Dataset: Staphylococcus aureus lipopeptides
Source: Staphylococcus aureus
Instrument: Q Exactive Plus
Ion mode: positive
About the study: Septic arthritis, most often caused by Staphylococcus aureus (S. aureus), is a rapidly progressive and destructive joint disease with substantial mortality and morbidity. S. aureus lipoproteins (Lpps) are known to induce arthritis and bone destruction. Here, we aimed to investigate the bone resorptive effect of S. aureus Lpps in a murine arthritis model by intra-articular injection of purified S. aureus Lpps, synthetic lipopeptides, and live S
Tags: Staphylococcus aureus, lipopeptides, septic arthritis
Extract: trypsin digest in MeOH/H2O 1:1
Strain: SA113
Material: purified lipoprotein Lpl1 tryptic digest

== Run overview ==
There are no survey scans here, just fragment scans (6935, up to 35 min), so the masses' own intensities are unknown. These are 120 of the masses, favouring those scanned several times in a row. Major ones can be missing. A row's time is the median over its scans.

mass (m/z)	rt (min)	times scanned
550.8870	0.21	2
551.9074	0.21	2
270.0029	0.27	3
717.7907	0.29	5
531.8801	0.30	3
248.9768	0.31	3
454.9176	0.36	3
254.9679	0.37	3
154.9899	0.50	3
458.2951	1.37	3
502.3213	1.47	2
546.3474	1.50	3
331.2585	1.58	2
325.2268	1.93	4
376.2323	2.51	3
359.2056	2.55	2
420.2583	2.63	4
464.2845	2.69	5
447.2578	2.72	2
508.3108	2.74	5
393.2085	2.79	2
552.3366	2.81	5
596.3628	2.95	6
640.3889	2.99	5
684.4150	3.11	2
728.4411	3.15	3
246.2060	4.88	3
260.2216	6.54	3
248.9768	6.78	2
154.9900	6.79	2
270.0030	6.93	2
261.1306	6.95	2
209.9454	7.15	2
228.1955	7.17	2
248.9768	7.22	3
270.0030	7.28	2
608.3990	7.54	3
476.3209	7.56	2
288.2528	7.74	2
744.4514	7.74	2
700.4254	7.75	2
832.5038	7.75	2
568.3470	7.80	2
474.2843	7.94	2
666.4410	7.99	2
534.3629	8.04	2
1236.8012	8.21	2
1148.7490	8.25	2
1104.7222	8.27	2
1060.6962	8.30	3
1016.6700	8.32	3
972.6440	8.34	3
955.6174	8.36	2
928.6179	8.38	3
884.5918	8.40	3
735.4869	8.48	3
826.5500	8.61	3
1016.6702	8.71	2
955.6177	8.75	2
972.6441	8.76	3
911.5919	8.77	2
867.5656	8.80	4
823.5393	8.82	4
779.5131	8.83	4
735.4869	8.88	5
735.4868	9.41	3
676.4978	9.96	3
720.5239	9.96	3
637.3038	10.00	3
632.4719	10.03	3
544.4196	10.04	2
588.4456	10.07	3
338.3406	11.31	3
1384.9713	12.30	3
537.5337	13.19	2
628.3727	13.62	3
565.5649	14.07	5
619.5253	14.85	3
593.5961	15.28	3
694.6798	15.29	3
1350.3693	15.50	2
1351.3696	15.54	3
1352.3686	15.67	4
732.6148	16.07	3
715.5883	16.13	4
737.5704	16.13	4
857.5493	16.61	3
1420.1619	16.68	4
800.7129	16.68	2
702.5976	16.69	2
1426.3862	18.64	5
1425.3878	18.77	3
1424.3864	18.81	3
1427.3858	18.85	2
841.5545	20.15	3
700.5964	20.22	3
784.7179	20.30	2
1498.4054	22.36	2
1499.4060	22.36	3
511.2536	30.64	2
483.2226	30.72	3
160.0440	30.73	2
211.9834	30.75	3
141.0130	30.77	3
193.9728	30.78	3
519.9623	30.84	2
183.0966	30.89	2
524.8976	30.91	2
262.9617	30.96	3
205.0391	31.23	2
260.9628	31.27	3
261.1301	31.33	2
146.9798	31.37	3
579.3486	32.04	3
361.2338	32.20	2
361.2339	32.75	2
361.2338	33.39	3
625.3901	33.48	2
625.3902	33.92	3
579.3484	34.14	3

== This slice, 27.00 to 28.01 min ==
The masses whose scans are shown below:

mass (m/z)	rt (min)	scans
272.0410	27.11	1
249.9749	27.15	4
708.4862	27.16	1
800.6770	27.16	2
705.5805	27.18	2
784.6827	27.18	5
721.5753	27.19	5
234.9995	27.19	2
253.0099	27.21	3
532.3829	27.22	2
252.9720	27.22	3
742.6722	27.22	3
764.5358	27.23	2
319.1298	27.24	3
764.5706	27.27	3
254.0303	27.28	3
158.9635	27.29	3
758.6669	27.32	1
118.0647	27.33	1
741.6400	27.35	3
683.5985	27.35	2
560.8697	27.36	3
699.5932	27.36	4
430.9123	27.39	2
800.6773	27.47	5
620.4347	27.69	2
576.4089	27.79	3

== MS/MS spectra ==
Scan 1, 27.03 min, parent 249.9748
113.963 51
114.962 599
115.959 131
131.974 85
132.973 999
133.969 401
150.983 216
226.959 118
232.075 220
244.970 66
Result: Likely inorganic or metal-containing ion.

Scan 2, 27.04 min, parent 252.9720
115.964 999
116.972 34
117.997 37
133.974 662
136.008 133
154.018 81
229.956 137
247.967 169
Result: Likely inorganic or metal-containing ion.

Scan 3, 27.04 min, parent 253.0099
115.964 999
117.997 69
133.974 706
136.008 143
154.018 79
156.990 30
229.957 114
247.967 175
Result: Likely inorganic or metal-containing ion.

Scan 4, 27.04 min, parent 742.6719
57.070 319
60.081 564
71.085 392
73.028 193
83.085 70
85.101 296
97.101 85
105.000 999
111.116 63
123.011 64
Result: Small ions: 111.116 C8H15+, 97.101 C7H13+, 85.101 C6H13+, 83.085 C6H11+, 73.028 C3H5O2+, 71.085 C5H11+, 60.081 C3H10N+, 57.070 C4H9+.

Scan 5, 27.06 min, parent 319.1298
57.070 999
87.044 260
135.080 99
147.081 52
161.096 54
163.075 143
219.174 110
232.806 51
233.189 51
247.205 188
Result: Small ions: 135.080 C9H11O+, 87.044 C4H7O2+, 57.070 C4H9+.

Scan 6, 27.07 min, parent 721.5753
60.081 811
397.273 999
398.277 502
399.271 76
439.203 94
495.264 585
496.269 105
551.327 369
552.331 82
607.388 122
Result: Tentative composition C42H82NaO5S+. Another ion of the same compound would help confirm this. Much of the strong signal is not assigned to this ion.

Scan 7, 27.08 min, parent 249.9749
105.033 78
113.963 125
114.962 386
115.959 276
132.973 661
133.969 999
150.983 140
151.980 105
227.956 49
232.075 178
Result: Likely inorganic or metal-containing ion.

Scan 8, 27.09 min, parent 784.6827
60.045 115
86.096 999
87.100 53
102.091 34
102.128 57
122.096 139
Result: Small ions: 122.096 C8H12N+, 102.128 C6H16N+, 86.096 C5H12N+, 60.045 C2H6NO+. Commonly read as 86.096 (leucine or isoleucine immonium), though other structures fit.

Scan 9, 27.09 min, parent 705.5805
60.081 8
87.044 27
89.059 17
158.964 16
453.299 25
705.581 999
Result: [M+Na]+ of C42H82O4S; a weak lead is octadecyl 3-(3-octadecoxy-3-oxopropyl)sulfanylpropanoate, CCCCCCCCCCCCCCCCCCOC(=O)CCSCCC(=O)OCCCCCCCCCCCCCCCCCC or something close to it.
Peak assignments: 87.044 C4H7O2+; 453.299 C24H46NaO4S+; 705.581 precursor

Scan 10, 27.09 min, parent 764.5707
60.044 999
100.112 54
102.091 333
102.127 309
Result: Small ions: 102.127 C6H16N+, 102.091 C5H12NO+, 100.112 C6H14N+, 60.044 C2H6NO+.

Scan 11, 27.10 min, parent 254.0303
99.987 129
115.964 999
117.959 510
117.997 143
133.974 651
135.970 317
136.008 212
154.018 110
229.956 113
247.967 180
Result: Likely inorganic or metal-containing ion.

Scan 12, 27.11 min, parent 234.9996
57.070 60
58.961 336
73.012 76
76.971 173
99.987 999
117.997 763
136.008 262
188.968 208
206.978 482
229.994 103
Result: Likely inorganic or metal-containing ion.

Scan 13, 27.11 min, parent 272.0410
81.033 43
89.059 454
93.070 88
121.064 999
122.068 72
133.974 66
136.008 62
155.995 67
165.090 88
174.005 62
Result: Small ions: 121.064 C8H9O+, 93.070 C7H9+, 89.059 C4H9O2+. Commonly read as 89.059 (polyethylene glycol unit), though other structures fit.

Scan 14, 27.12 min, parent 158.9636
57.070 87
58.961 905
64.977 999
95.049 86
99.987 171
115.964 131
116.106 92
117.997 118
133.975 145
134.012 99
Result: Not annotated.

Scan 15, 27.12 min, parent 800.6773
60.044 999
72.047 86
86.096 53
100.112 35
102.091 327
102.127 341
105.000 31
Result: Small ions: 102.127 C6H16N+, 102.091 C5H12NO+, 86.096 C5H12N+, 60.044 C2H6NO+.

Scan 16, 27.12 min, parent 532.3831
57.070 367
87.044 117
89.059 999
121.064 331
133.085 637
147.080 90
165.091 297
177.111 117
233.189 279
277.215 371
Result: Likely CC(C)(C)CC(C)(C)c1ccc(OCCOCCOCCOCCOCCOCCOCCO)cc1 (C28H50O8, [M+NH4]+).
Peak assignments: 57.070 C4H9+ (*C(C)(C)C); 87.044 C4H7O2+; 121.064 C8H9O+; 147.080 C10H11O+; 165.091 C10H13O2+; 233.189 C16H25O+ (*CCOc1ccc(C(C)(C)CC(C)(C)C)cc1); 277.215 C18H29O2+ (*CCOCCOc1ccc(C(C)(C)CC(C)(C)C)cc1)
Candidates for C28H50O8 [M+NH4]+, with the chance of each: CC(C)(C)CC(C)(C)c1ccc(OCCOCCOCCOCCOCCOCCOCCO)cc1 78%; not listed 22%

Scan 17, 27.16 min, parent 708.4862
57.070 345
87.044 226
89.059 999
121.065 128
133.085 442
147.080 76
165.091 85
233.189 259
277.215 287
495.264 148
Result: Likely Octoxynol-11, CC(C)(C)CC(C)(C)c1ccc(OCCOCCOCCOCCOCCOCCOCCOCCOCCOCCOCCO)cc1 (C36H66O12, [M+NH4]+). Class: Benzene and substituted derivatives.
Peak assignments: 57.070 C4H9+ (*C(C)(C)C); 87.044 C4H7O2+; 89.059 C4H9O2+ (*CCOCCO); 121.065 C8H9O+; 133.085 C6H13O3+ (*CCOCCOCCO); 147.080 C10H11O+; 165.091 C10H13O2+; 233.189 C16H25O+ (*CCOc1ccc(C(C)(C)CC(C)(C)C)cc1); 277.215 C18H29O2+ (*CCOCCOc1ccc(C(C)(C)CC(C)(C)C)cc1)
Candidates for C36H66O12 [M+NH4]+, with the chance of each: Octoxynol-11, CC(C)(C)CC(C)(C)c1ccc(OCCOCCOCCOCCOCCOCCOCCOCCOCCOCCOCCO)cc1 75%; CCCCCCCCc1ccc(OCCOCCOCCOCCOCCOCCOCCOCCOCCOCCOCCO)cc1 3%; not listed 22%

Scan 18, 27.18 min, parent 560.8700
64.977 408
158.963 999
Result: Likely inorganic or metal-containing ion.

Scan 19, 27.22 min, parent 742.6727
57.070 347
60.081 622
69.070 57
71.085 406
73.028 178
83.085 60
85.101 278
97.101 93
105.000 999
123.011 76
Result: Small ions: 97.101 C7H13+, 85.101 C6H13+, 83.085 C6H11+, 73.028 C3H5O2+, 71.085 C5H11+, 69.070 C5H9+, 60.081 C3H10N+, 57.070 C4H9+.

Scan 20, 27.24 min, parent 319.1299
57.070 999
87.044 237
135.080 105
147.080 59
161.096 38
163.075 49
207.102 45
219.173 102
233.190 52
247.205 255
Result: Small ions: 135.080 C9H11O+, 87.044 C4H7O2+, 57.070 C4H9+. Candidate ion formulas, none certain: C15H24ClO5+, score 0.10.

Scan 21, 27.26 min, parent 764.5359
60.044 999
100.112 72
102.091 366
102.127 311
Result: Small ions: 102.127 C6H16N+, 102.091 C5H12NO+, 100.112 C6H14N+, 60.044 C2H6NO+.

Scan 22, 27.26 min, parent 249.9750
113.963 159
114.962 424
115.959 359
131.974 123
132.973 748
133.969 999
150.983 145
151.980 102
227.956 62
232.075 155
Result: Likely inorganic or metal-containing ion.

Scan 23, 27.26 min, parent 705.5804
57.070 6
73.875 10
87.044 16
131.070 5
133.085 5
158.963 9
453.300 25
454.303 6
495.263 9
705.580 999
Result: Small ions: 133.085 C6H13O3+, 131.070 C6H11O3+, 87.044 C4H7O2+, 57.070 C4H9+. Commonly read as 133.085 (polyethylene glycol unit), though other structures fit.

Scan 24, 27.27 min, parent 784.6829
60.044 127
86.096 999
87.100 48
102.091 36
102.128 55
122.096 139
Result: Small ions: 122.096 C8H12N+, 102.128 C6H16N+, 86.096 C5H12N+, 60.044 C2H6NO+. Commonly read as 86.096 (leucine or isoleucine immonium), though other structures fit.

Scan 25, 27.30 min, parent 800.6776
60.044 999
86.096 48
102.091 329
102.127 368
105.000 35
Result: Small ions: 102.127 C6H16N+, 102.091 C5H12NO+, 60.044 C2H6NO+.

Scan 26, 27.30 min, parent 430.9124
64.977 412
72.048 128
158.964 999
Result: Likely salt cluster ion.

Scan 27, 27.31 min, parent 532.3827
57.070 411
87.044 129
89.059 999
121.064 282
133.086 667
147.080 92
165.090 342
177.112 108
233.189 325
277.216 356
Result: Likely CC(C)(C)CC(C)(C)c1ccc(OCCOCCOCCOCCOCCOCCOCCO)cc1 (C28H50O8, [M+NH4]+).
Peak assignments: 57.070 C4H9+ (*C(C)(C)C); 87.044 C4H7O2+; 121.064 C8H9O+; 147.080 C10H11O+; 165.090 C10H13O2+; 233.189 C16H25O+ (*CCOc1ccc(C(C)(C)CC(C)(C)C)cc1); 277.216 C18H29O2+ (*CCOCCOc1ccc(C(C)(C)CC(C)(C)C)cc1)
Candidates for C28H50O8 [M+NH4]+, with the chance of each: CC(C)(C)CC(C)(C)c1ccc(OCCOCCOCCOCCOCCOCCOCCO)cc1 78%; not listed 22%

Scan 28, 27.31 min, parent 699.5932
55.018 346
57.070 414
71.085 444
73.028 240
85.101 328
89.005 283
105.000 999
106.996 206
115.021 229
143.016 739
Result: Tentative composition C42H83O5S+. This scan alone may not settle the call.
Peak assignments: 55.018 C3H3O+; 57.070 C4H9+; 71.085 C5H11+; 73.028 C3H5O2+; 85.101 C6H13+; 89.005 C3H5OS+; 105.000 C3H5O2S+; 115.021 C5H7OS+; 143.016 C6H7O2S+
Candidates for C42H82O5S [M+H]+, with the chance of each: octadecyl 3-(3-octadecoxy-3-oxopropyl)sulfinylpropanoate, CCCCCCCCCCCCCCCCCCOC(=O)CCS(=O)CCC(=O)OCCCCCCCCCCCCCCCCCC 17%; not listed 83%

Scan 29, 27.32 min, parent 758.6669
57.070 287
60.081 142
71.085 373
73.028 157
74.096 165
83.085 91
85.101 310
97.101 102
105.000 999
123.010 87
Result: Small ions: 97.101 C7H13+, 85.101 C6H13+, 83.085 C6H11+, 74.096 C4H12N+, 73.028 C3H5O2+, 71.085 C5H11+, 60.081 C3H10N+, 57.070 C4H9+. Candidate ion formulas, none certain: C45H92NO5S+, score 0.15.

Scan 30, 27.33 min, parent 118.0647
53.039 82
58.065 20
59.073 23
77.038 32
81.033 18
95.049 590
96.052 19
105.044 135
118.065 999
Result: Tentative composition C8H8N+.

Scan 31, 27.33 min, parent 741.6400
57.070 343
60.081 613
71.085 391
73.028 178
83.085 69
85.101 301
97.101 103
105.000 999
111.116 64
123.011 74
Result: Small ions: 111.116 C8H15+, 97.101 C7H13+, 85.101 C6H13+, 83.085 C6H11+, 73.028 C3H5O2+, 71.085 C5H11+, 60.081 C3H10N+, 57.070 C4H9+.

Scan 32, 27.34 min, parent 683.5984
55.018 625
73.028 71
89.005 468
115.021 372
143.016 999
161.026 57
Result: Small ions: 73.028 C3H5O2+, 55.018 C3H3O+. Candidate ion formulas, none certain: C42H83O4S+, score 0.10.

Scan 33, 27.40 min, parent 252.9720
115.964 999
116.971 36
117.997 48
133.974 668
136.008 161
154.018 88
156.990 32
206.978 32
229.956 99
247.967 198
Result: Likely inorganic or metal-containing ion.

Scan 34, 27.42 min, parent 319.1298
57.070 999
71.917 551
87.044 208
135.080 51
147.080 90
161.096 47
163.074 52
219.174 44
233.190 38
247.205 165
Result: Small ions: 135.080 C9H11O+, 87.044 C4H7O2+, 57.070 C4H9+.

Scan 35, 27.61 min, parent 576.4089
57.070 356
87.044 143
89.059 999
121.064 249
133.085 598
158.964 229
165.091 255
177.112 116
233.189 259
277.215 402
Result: Ion formula C30H58NO9+; adduct and structure open.
Peak assignments: 57.070 C4H9+; 87.044 C4H7O2+; 89.059 C4H9O2+; 121.064 C8H9O+; 133.085 C6H13O3+; 165.091 C10H13O2+; 177.112 C8H17O4+; 233.189 C16H25O+; 277.215 C18H29O2+

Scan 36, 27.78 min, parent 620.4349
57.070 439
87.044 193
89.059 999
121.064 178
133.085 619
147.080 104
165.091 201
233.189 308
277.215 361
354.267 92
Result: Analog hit: Nonoxynol-9 | CCCCCCCCCc1ccc(OCCOCCOCCOCCOCCOCCOCCOCCOCCO)cc1 | [M+NH4]+ | delta -14.0157 | -CH2. Formula C32H58O10, [M+NH4]+. Reads as one CH2 fewer (demethylated form or lower homolog). Treat the relationship as a lead only.
Peak assignments: 57.070 C4H9+; 87.044 C4H7O2+; 89.059 C4H9O2+; 121.064 C8H9O+; 133.085 C6H13O3+; 147.080 C10H11O+; 165.091 C10H13O2+; 233.189 C16H25O+; 277.215 C18H29O2+

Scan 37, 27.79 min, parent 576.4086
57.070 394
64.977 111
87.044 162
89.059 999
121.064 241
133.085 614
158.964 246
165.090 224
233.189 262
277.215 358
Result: Ion formula C30H58NO9+; adduct and structure open. Class: Benzene and substituted derivatives.
Peak assignments: 57.070 C4H9+; 87.044 C4H7O2+; 89.059 C4H9O2+; 121.064 C8H9O+; 133.085 C6H13O3+; 165.090 C10H13O2+; 233.189 C16H25O+; 277.215 C18H29O2+

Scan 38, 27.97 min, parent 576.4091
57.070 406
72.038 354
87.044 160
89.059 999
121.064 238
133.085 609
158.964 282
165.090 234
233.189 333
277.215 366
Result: Ion formula C30H58NO9+; adduct and structure open.
Peak assignments: 57.070 C4H9+; 87.044 C4H7O2+; 89.059 C4H9O2+; 121.064 C8H9O+; 133.085 C6H13O3+; 165.090 C10H13O2+; 233.189 C16H25O+; 277.215 C18H29O2+

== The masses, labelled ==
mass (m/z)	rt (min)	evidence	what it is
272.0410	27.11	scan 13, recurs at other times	unknown (perhaps background, or a peak's tail)
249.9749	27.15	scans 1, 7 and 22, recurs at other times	probably an inorganic or metal-containing ion (perhaps background, or a peak's tail)
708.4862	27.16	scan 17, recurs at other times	likely Octoxynol-11, C36H66O12 [M+NH4]+, usually a lab contaminant (perhaps background, or a peak's tail)
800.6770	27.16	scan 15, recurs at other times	unknown (perhaps background, or a peak's tail)
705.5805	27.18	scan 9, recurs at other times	tentatively octadecyl 3-(3-octadecoxy-3-oxopropyl)sulfanylpropanoate or an isomer, C42H82O4S [M+Na]+, usually a lab contaminant (perhaps background, or a peak's tail)
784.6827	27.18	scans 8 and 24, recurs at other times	unknown (perhaps background, or a peak's tail)
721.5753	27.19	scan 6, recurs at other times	tentatively C42H82NaO5S+ (the spectrum may be mixed) (perhaps background, or a peak's tail)
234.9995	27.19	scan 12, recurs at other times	probably an inorganic or metal-containing ion (perhaps background, or a peak's tail)
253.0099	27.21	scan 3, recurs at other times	probably an inorganic or metal-containing ion (perhaps background, or a peak's tail)
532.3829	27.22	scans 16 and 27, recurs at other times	likely CC(C)(C)CC(C)(C)c1ccc(OCCOCCOCCOCCOCCOCCOCCO)cc1, C28H50O8 [M+NH4]+, usually a lab contaminant (perhaps background, or a peak's tail)
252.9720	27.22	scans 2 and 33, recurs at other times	probably an inorganic or metal-containing ion (perhaps background, or a peak's tail)
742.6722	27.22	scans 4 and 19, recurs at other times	unknown (perhaps background, or a peak's tail)
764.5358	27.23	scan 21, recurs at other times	unknown (perhaps background, or a peak's tail)
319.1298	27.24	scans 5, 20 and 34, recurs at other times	unknown (perhaps background, or a peak's tail)
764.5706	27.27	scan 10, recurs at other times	unknown (perhaps background, or a peak's tail)
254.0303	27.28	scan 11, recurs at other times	probably an inorganic or metal-containing ion (perhaps background, or a peak's tail)
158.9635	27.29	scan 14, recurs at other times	unknown (perhaps background, or a peak's tail)
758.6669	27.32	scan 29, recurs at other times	unknown (perhaps background, or a peak's tail)
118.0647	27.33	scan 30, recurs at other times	tentatively C8H8N+ (perhaps background, or a peak's tail)
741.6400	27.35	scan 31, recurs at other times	unknown (perhaps background, or a peak's tail)
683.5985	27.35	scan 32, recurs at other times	unknown (perhaps background, or a peak's tail)
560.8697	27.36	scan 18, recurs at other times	probably an inorganic or metal-containing ion (perhaps background, or a peak's tail)
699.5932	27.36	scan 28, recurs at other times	tentatively C42H83O5S+ (perhaps background, or a peak's tail)
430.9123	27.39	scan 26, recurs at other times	probably a salt cluster ion (perhaps background, or a peak's tail)
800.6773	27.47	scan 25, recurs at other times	unknown (perhaps background, or a peak's tail)
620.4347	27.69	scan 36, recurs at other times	probably C32H58O10 [M+NH4]+ (perhaps background, or a peak's tail)
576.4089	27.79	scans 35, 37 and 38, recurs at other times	C30H58NO9+ (perhaps background, or a peak's tail)